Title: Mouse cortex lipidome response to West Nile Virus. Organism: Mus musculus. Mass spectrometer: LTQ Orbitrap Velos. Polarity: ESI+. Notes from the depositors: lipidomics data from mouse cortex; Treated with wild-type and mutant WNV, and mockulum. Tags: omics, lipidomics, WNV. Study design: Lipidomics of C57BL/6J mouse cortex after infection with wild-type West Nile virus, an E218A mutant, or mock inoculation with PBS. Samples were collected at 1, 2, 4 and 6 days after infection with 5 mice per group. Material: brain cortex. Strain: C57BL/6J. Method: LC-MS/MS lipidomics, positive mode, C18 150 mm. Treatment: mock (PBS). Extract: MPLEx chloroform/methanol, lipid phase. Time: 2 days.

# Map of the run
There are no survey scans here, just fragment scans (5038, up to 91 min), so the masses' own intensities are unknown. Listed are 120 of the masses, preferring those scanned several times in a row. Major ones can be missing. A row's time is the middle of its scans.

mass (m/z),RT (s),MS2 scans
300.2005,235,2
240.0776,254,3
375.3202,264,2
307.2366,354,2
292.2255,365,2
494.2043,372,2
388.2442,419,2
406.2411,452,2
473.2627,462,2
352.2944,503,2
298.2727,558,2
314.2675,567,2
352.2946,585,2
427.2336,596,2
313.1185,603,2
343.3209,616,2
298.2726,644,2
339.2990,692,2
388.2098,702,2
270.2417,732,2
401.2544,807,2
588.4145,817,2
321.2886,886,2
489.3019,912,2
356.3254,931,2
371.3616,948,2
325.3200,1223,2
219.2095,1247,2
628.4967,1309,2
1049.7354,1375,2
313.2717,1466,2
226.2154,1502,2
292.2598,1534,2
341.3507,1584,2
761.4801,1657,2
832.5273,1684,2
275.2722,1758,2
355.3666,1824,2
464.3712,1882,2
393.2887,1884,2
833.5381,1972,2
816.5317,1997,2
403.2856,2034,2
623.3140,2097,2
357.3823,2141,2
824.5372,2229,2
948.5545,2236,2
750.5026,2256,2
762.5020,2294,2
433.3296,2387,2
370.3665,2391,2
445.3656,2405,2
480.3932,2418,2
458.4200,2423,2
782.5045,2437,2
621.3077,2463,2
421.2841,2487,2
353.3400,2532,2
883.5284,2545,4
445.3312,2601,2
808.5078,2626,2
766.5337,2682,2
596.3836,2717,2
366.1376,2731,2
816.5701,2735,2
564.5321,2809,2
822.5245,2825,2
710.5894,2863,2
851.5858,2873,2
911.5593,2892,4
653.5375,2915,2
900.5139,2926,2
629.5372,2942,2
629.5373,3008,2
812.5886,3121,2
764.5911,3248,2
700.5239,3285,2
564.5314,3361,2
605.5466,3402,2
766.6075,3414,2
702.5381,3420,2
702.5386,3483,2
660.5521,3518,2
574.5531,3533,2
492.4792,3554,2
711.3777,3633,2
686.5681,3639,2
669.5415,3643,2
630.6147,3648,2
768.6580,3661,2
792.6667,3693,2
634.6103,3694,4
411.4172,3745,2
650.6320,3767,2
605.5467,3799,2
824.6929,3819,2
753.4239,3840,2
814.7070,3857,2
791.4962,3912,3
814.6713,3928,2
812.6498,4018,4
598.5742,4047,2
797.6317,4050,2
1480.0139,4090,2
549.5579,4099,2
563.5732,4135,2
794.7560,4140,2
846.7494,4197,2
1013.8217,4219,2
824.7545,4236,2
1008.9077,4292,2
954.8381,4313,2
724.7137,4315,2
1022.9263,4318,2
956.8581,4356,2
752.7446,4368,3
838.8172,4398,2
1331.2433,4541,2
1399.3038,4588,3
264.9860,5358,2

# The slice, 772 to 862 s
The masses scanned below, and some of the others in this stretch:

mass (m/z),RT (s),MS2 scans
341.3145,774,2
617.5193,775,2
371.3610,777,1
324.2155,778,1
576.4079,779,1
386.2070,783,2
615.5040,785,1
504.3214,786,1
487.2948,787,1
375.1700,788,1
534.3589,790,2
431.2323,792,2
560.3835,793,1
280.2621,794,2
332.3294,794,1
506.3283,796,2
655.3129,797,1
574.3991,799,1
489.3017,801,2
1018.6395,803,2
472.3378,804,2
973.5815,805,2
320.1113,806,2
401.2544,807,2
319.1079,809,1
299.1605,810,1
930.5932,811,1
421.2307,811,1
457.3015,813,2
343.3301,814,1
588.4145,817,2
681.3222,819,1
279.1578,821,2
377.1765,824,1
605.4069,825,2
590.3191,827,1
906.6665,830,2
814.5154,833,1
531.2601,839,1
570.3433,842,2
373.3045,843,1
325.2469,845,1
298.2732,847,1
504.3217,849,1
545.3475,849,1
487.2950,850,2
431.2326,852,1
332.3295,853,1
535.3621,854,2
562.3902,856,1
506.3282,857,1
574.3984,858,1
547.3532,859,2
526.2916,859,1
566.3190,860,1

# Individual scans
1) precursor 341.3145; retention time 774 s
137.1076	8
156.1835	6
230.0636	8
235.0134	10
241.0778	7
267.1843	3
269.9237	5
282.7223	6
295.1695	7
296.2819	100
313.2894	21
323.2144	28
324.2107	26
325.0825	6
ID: Best ion formula, uncertain: C20H41N2O2+.

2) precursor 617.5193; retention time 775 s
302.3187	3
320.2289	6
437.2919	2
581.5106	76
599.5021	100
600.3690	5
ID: Reads as inorganic or metal-containing ion.

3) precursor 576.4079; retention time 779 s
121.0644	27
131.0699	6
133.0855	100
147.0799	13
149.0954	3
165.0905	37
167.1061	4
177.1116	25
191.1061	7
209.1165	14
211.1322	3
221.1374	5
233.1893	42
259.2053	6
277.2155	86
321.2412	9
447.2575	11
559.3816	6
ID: Peaks explained: 277.2155 C18H29O2+, 233.1893 C16H25O+, 165.0905 C10H13O2+, 133.0855 C6H13O3+. [M+NH4]+ of C30H54O9; best candidate, uncertain: Anapoe-X-114, CC(C)(C)CC(C)(C)c1ccc(OCCOCCOCCOCCOCCOCCOCCOCCO)cc1. Class: Benzene and substituted derivatives.
Chance of each structure for C30H54O9 [M+NH4]+: Anapoe-X-114, CC(C)(C)CC(C)(C)c1ccc(OCCOCCOCCOCCOCCOCCOCCOCCO)cc1, p=61%; none of these, p=39%

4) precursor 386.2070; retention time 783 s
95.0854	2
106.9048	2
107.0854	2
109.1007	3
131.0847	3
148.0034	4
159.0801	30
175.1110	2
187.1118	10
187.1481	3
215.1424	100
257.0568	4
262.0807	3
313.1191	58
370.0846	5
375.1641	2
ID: Formula candidates: C19H33NO5P+, score 0.48.

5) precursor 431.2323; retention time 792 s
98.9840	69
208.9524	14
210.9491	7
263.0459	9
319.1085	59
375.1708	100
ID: Precursor loses C4H8 to 375.1708. Formula candidates: C25H36O4P+, score 0.33.

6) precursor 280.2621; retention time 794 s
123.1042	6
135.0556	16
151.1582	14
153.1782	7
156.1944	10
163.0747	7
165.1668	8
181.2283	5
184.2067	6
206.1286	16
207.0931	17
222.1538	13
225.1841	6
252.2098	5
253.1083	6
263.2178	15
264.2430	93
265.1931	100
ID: Best ion formula, uncertain: C18H34NO+. Some main peaks are unassigned, so the spectrum may be mixed.

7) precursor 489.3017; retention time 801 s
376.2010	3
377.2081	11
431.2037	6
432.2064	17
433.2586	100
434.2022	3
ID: Best ion formula, uncertain: C29H44O4P+. The selected precursor is its M+2 isotope peak.

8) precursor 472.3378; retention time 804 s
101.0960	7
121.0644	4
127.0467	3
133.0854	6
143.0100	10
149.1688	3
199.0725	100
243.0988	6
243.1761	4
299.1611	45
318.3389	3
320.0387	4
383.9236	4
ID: Small ions: 133.0854 C6H13O3+, 101.0960 C6H13O+. Formula candidates: C22H51NO7P+, score 0.08.

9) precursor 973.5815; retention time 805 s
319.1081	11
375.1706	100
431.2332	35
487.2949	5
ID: Best ion formula, uncertain: C58H87O8P2+.

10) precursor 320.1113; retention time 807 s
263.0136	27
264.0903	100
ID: Best ion formula, uncertain: C16H18NO6+.

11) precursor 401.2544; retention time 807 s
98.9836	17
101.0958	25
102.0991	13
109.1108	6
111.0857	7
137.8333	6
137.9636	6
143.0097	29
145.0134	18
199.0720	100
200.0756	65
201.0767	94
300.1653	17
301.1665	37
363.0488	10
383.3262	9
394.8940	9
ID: Small ions: 145.0134 C5H5O5+, 101.0958 C6H13O+.

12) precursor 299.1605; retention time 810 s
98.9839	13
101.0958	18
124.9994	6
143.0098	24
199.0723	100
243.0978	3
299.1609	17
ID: Fragments: 199.0723 C6H16O5P+, 143.0098 C2H8O5P+, 101.0958 C6H13O+, 98.9839 H4O4P+. Tentatively Bis(2-butoxyethyl) hydrogen phosphate, CCCCOCCOP(=O)(O)OCCOCCCC or a related isomer (C12H27O6P, [M+H]+). Class: Organic phosphoric acids and derivatives.
Chance of each structure for C12H27O6P [M+H]+: Bis(2-butoxyethyl) hydrogen phosphate, CCCCOCCOP(=O)(O)OCCOCCCC, p=26%; bis(1-butoxyethyl) hydrogen phosphate, CCCCOC(C)OP(=O)(O)OC(C)OCCCC, p=3%; none of these, p=71%

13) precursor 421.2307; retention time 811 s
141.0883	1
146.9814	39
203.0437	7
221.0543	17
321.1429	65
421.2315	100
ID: C18H39NaO7P+; most likely C18H39O7P as [M+Na]+. No structure assigned. Class: Organic phosphoric acids and derivatives.
Chance of each structure for C18H39O7P [M+Na]+: Tri(butoxyethyl)phosphate, CCCCOCCOP(=O)(OCCOCCCC)OCCOCCCC, p=17%; none of these, p=83%

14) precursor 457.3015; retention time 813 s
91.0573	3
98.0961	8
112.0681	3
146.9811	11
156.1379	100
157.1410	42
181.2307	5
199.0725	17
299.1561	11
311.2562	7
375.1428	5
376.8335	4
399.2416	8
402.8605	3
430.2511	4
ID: Small ions: 156.1379 C9H18NO+, 98.0961 C6H12N+.

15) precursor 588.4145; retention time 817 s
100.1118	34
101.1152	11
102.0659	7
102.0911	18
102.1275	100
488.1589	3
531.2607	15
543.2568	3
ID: Small ions: 102.1275 C6H16N+, 102.0911 C5H12NO+, 102.0659 C3H8N3O+, 100.1118 C6H14N+.

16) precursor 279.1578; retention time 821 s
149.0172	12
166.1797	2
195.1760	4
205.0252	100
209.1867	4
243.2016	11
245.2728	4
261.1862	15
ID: Composition C16H23O4+; not identified further. This scan alone may not settle the call. Some main peaks are unassigned, so the spectrum may be mixed.

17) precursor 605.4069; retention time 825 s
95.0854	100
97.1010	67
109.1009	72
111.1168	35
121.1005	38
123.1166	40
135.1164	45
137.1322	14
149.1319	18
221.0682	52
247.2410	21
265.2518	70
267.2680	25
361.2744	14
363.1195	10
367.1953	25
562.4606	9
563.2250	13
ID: Small ions: 135.1164 C10H15+, 123.1166 C9H15+, 109.1009 C8H13+, 97.1010 C7H13+, 95.0854 C7H11+.

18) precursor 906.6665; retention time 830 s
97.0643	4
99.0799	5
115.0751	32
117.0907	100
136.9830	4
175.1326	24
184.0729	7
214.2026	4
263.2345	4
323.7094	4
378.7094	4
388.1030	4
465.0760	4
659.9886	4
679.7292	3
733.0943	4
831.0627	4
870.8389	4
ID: [M+NH4]+ of C45H92O16, probably CC(O)COC(C)COC(C)COC(C)COC(C)COC(C)COC(C)COC(C)COC(C)COC(C)COC(C)COC(C)COC(C)COC(C)COC(C)CO. Class: Organooxygen compounds.
Chance of each structure for C45H92O16 [M+NH4]+: CC(O)COC(C)COC(C)COC(C)COC(C)COC(C)COC(C)COC(C)COC(C)COC(C)COC(C)COC(C)COC(C)COC(C)COC(C)CO, p=74%; none of these, p=26%

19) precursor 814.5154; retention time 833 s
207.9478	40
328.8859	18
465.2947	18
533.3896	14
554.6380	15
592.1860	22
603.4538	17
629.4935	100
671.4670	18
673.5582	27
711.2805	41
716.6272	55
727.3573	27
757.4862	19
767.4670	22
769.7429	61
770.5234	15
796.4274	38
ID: Best ion formula, uncertain: C36H82NO14P2+. Another ion of the same compound would help confirm this.

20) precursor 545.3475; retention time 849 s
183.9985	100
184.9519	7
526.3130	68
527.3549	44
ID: Best ion formula, uncertain: C31H50N2O4P+. Another ion of the same compound would help confirm this. Some main peaks are unassigned, so the spectrum may be mixed.

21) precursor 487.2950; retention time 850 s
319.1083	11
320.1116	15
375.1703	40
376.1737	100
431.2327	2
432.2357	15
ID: Fragments: 375.1703 C21H28O4P+, 319.1083 C17H20O4P+. Best ion formula, uncertain: C29H44O4P+. Some main peaks are unassigned, so the spectrum may be mixed.

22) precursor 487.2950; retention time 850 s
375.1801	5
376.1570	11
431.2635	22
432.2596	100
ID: Composition C29H44O4P+; not identified further. This scan alone may not settle the call.

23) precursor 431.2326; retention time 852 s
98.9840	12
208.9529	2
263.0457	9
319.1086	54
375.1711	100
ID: Precursor loses C4H8 to 375.1711. Formula candidates: C25H36O4P+, score 0.39.

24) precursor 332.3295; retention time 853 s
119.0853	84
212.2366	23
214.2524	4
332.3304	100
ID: Fragments: 214.2524 C14H32N+, 212.2366 C14H30N+, 119.0853 C9H11+. Tentatively dodecyl-[(4-ethylphenyl)methyl]-dimethylazanium, CCCCCCCCCCCC[N+](C)(C)Cc1ccc(CC)cc1 or a related isomer (C23H42N, [M]+). Class: Benzene and substituted derivatives.

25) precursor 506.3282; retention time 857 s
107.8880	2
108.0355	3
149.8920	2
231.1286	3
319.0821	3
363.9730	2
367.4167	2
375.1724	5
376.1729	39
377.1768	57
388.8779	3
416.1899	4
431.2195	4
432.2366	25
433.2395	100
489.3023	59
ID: Precursor loses NH3 to 489.3023.

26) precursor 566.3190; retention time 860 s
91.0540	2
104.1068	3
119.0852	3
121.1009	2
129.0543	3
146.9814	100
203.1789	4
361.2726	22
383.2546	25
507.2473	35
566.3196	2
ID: Precursor loses C3H9N to 507.2473. Assigned ions: 507.2473 C25H41NaO7P+, 146.9814 C2H5NaO4P+. Likely the lipid LPC 20:4 (C28H50NO7P, [M+Na]+).

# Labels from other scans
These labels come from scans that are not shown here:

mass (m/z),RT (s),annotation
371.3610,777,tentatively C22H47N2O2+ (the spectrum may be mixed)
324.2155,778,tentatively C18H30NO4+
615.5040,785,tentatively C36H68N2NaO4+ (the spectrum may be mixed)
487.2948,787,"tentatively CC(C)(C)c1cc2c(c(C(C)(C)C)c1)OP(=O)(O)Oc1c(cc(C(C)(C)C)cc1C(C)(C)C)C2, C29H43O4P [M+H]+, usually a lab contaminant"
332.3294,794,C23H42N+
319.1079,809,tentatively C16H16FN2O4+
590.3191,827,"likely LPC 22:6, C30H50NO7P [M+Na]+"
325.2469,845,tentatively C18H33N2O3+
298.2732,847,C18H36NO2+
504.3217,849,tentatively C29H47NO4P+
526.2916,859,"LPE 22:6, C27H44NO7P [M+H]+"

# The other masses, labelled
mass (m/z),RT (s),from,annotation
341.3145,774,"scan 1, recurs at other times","tentatively C20H41N2O2+ (perhaps background, or a peak's tail)"
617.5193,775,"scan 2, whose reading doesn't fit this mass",not assigned
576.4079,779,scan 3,"tentatively Anapoe-X-114, C30H54O9 [M+NH4]+, usually a lab contaminant"
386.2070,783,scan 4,not assigned
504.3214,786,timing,"probably [M+NH4]+ of the molecule that gives 487.2948 (C29H43O4P), usually a lab contaminant"
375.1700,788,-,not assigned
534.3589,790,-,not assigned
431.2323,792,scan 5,not assigned
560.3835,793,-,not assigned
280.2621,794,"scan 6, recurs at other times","tentatively C18H34NO+ (the spectrum may be mixed) (perhaps background, or a peak's tail)"
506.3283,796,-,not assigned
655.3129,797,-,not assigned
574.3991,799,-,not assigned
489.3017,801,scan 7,perhaps an isotope peak of C29H44O4P+
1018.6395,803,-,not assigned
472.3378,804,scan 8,not assigned
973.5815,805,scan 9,tentatively C58H87O8P2+
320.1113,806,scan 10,tentatively C16H18NO6+
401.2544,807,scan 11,not assigned
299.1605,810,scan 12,"tentatively Bis(2-butoxyethyl) hydrogen phosphate or an isomer, C12H27O6P [M+H]+, usually a lab contaminant"
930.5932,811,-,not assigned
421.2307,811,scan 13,probably C18H39O7P [M+Na]+
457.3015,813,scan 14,not assigned
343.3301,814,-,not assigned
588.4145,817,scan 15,not assigned
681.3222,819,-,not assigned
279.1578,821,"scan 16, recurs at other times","probably C16H23O4+ (the spectrum may be mixed) (perhaps background, or a peak's tail)"
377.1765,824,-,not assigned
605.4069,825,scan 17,not assigned
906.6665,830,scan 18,"likely CC(O)COC(C)COC(C)COC(C)COC(C)COC(C)COC(C)COC(C)COC(C)COC(C)COC(C)COC(C)COC(C)COC(C)COC(C)CO, C45H92O16 [M+NH4]+, usually a lab contaminant"
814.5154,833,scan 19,tentatively C36H82NO14P2+
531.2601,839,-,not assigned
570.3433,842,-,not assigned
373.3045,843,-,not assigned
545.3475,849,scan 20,tentatively C31H50N2O4P+ (the spectrum may be mixed)
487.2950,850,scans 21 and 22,tentatively C29H44O4P+ (the spectrum may be mixed)
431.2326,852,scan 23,not assigned
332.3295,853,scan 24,"tentatively dodecyl-[(4-ethylphenyl)methyl]-dimethylazanium or an isomer, C23H42N [M]+, usually a lab contaminant"
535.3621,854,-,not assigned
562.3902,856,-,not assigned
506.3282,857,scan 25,not assigned
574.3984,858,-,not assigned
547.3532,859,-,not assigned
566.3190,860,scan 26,"likely LPC 20:4, C28H50NO7P [M+Na]+"

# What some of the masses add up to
- At 787 s, 2 masses probably come from one molecule, tentatively CC(C)(C)c1cc2c(c(C(C)(C)C)c1)OP(=O)(O)Oc1c(cc(C(C)(C)C)cc1C(C)(C)C)C2 (C29H43O4P), usually a lab contaminant: 487.2948 [M+H]+ and 504.3214 [M+NH4]+.